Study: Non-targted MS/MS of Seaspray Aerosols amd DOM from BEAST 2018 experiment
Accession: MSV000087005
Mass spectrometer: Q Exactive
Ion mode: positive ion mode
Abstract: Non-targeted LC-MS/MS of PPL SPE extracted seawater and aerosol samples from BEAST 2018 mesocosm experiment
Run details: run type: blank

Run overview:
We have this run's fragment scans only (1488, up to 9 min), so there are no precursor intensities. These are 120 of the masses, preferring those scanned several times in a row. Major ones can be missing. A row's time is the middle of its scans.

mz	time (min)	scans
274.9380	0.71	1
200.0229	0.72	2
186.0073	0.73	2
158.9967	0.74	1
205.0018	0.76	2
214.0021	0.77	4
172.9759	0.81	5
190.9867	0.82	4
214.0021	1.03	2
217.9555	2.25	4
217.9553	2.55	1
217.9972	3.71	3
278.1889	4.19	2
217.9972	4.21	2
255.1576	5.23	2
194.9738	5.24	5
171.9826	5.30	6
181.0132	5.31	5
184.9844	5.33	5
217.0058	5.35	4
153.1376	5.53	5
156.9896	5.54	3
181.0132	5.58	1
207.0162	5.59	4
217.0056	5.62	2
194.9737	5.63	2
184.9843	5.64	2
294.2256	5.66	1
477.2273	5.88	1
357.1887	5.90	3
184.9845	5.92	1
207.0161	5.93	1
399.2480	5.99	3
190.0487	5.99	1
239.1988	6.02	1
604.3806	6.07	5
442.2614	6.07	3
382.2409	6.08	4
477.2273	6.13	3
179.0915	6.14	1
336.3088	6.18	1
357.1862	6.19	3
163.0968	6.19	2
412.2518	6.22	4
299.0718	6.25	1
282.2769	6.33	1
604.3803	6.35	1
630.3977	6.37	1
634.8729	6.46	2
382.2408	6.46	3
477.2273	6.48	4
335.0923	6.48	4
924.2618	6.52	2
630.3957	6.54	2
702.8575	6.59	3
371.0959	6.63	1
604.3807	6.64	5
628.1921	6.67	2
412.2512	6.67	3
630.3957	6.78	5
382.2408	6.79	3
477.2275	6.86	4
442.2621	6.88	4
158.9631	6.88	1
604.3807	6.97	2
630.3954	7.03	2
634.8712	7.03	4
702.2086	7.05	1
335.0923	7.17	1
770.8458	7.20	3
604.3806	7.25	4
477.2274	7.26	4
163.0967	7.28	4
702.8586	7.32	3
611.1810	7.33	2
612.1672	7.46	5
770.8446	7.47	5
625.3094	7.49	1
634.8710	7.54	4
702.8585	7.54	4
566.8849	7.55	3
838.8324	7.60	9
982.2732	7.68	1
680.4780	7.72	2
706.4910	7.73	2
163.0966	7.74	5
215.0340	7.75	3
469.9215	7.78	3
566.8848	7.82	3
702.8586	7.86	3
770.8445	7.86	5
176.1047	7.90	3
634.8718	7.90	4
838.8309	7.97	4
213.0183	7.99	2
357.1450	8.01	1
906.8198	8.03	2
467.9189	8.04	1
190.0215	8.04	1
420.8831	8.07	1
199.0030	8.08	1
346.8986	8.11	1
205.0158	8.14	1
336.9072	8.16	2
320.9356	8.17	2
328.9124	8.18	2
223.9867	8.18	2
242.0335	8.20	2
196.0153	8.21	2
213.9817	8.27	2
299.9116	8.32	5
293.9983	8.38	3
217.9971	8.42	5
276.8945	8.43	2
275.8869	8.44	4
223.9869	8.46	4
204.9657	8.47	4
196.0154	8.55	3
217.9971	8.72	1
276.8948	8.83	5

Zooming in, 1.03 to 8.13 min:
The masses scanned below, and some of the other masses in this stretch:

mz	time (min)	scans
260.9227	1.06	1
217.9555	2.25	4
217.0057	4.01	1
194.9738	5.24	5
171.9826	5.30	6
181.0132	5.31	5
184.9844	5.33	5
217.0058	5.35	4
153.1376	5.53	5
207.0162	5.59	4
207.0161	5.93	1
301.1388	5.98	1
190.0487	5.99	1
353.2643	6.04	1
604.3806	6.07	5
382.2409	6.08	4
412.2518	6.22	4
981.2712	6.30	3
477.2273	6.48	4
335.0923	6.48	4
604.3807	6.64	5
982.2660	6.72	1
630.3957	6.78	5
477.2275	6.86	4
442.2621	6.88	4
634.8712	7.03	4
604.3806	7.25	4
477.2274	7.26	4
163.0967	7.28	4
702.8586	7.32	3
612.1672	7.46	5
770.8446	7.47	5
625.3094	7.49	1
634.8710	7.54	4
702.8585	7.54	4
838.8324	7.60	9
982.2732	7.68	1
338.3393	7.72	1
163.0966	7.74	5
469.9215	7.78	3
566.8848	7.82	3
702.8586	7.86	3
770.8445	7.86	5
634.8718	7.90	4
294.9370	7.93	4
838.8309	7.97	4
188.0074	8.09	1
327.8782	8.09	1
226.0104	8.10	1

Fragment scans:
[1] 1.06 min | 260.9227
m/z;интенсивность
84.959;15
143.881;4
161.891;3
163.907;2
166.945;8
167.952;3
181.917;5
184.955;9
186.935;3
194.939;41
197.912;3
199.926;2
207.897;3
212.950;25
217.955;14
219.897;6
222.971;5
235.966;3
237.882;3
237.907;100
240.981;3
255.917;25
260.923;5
Reads as inorganic or metal-containing ion. Estimated probability 0.80.

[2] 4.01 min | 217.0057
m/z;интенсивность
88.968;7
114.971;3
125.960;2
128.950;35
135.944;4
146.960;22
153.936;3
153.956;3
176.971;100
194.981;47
Reads as inorganic or metal-containing ion. Estimated probability 0.80.

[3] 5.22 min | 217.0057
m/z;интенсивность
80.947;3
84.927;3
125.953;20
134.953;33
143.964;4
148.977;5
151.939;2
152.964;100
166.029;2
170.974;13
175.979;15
Reads as inorganic or metal-containing ion. Estimated probability 0.80.

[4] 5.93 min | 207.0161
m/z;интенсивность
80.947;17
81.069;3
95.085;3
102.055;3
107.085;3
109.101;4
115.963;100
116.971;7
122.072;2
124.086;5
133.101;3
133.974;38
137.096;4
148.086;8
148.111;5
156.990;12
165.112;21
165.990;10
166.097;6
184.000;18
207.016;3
No confident formula. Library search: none.

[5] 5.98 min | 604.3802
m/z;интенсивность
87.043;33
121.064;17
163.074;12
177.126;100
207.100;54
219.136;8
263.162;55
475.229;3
[M+NH4]+ of C34H50O8, probably Cc1cc(CCC(=O)OCCOCCOCCOC(=O)CCc2cc(C)c(O)c(C(C)(C)C)c2)cc(C(C)(C)C)c1O. Estimated probability 0.85. Likely class: Benzene and substituted derivatives.
Possible structures for C34H50O8 [M+NH4]+ (probability): Cc1cc(CCC(=O)OCCOCCOCCOC(=O)CCc2cc(C)c(O)c(C(C)(C)C)c2)cc(C(C)(C)C)c1O (85%); none of these (15%)
Assigned peaks: 263.162 = C16H23O3+; 219.136 = C14H19O2+; 207.100 = C12H15O3+; 177.126 = C12H17O+; 163.074 = C10H11O2+; 121.064 = C8H9O+; 87.043 = C4H7O2+

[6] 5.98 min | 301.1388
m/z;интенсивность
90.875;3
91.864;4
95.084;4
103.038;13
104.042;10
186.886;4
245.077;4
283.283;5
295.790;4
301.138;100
Likely formula C16H22O4 ([M+Na]+, ion C16H22NaO4+).

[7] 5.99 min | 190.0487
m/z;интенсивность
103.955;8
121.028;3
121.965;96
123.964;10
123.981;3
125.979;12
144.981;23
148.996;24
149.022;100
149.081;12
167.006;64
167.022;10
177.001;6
Ion formula probably C10H8NO3+. Some main peaks are unassigned, so the spectrum may be mixed.

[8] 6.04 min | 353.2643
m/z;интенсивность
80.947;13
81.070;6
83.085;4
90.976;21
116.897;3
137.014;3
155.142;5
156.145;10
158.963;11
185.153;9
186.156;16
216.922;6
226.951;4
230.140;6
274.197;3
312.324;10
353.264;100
No confident formula. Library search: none.

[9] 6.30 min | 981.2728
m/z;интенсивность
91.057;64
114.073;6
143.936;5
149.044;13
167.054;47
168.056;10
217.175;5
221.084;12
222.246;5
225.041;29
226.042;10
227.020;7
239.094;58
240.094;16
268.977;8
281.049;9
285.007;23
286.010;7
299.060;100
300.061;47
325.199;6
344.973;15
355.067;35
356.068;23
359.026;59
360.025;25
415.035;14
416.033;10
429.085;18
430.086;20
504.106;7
Reads as siloxane background ion. Estimated probability 0.95.

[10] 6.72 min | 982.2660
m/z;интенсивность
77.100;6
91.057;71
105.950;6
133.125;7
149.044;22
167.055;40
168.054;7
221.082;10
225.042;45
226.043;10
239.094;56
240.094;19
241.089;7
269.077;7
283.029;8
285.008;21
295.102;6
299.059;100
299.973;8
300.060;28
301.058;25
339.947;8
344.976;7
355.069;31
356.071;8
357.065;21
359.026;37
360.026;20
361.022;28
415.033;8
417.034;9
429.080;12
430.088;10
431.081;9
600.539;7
Reads as siloxane background ion. Estimated probability 0.95.

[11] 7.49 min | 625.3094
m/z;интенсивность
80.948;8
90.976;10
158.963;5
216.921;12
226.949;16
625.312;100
Ion formula probably C34H50KO8+. This ion alone may not settle the call.

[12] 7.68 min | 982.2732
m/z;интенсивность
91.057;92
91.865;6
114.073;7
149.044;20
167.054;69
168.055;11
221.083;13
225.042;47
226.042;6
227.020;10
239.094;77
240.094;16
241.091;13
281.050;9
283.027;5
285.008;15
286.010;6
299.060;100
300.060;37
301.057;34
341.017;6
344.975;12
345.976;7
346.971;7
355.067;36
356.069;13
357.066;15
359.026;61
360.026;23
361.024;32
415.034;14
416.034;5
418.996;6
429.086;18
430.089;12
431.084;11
Reads as siloxane background ion. Estimated probability 0.95.

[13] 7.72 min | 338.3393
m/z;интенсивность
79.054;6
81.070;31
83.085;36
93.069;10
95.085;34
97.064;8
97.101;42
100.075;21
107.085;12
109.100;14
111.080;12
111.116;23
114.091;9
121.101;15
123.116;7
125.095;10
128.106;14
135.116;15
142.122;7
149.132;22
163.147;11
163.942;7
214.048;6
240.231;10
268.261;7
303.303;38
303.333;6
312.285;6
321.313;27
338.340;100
Likely formula C22H43NO ([M+H]+, ion C22H44NO+). Estimated probability 0.95. Likely class: Fatty Acyls.
Assigned peaks: 338.340 = C22H44NO+ (precursor); 321.313 = C22H41O+; 303.303 = C22H39+; 268.261 = C17H34NO+; 240.231 = C15H30NO+; 163.147 = C12H19+; 149.132 = C11H17+; 142.122 = C8H16NO+; 135.116 = C10H15+; 128.106 = C7H14NO+; 125.095 = C8H13O+; 123.116 = C9H15+; 121.101 = C9H13+; 114.091 = C6H12NO+; 111.116 = C8H15+; 111.080 = C7H11O+; 109.100 = C8H13+; 107.085 = C8H11+; 100.075 = C5H10NO+; 97.101 = C7H13+; 97.064 = C6H9O+; 95.085 = C7H11+; 93.069 = C7H9+; 83.085 = C6H11+; 81.070 = C6H9+; 79.054 = C6H7+

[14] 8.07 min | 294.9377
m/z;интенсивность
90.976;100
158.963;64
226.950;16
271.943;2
Reads as salt cluster ion. Estimated probability 0.80.

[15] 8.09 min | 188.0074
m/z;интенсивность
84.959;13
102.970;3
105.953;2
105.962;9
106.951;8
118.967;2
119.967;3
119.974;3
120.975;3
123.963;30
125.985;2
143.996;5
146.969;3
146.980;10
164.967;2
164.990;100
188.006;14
Reads as inorganic or metal-containing ion. Estimated probability 0.80.

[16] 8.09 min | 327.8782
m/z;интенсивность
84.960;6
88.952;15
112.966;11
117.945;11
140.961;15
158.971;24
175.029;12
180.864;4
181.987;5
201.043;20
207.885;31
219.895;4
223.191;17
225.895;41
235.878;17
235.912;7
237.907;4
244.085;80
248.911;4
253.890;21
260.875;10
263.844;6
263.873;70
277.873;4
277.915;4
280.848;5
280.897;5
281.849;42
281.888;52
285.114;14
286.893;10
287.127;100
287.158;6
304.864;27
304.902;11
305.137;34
Reads as inorganic or metal-containing ion. Estimated probability 0.80.

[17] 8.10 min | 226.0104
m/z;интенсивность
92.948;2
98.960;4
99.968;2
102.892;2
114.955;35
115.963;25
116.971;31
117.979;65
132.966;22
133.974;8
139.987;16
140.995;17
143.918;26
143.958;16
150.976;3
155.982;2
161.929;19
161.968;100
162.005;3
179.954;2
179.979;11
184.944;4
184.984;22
Reads as inorganic or metal-containing ion. Estimated probability 0.80.

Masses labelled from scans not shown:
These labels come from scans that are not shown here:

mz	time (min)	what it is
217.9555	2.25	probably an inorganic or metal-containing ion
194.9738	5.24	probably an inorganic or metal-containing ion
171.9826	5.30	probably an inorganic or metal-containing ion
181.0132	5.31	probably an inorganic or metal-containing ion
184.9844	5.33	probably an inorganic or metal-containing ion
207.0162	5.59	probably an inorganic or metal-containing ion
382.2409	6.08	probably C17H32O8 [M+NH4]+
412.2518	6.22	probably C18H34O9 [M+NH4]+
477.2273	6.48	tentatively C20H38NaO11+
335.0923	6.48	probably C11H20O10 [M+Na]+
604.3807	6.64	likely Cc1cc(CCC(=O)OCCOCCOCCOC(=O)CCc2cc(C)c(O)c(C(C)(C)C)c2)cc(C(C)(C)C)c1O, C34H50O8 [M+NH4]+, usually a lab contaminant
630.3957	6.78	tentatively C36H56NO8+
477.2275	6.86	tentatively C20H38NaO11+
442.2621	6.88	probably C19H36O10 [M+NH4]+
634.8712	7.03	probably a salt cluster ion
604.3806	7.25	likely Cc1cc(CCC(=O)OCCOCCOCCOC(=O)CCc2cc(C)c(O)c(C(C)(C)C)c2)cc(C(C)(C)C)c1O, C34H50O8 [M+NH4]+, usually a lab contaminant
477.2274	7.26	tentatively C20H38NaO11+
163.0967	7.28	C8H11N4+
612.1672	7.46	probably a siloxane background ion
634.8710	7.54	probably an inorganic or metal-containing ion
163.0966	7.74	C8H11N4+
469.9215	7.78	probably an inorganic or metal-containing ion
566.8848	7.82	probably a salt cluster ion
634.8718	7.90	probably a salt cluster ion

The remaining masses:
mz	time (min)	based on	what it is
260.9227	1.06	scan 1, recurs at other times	probably an inorganic or metal-containing ion (perhaps background, or a peak's tail)
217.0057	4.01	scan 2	probably an inorganic or metal-containing ion
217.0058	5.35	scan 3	probably an inorganic or metal-containing ion
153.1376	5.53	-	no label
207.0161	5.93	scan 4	no label
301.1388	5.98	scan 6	probably C16H22O4 [M+Na]+
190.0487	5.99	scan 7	tentatively C10H8NO3+ (the spectrum may be mixed)
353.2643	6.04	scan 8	no label
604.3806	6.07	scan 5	likely Cc1cc(CCC(=O)OCCOCCOCCOC(=O)CCc2cc(C)c(O)c(C(C)(C)C)c2)cc(C(C)(C)C)c1O, C34H50O8 [M+NH4]+, usually a lab contaminant
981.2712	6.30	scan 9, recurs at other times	probably a siloxane background ion (perhaps background, or a peak's tail)
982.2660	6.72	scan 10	probably a siloxane background ion
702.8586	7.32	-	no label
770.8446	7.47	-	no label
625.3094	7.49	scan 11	tentatively C34H50KO8+
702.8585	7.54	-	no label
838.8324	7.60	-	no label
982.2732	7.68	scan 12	probably a siloxane background ion
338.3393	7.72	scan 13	probably C22H43NO [M+H]+
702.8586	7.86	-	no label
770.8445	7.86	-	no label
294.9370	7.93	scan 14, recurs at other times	probably a salt cluster ion (perhaps background, or a peak's tail)
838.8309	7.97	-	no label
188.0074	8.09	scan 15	probably an inorganic or metal-containing ion
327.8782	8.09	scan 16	probably an inorganic or metal-containing ion
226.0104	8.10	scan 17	probably an inorganic or metal-containing ion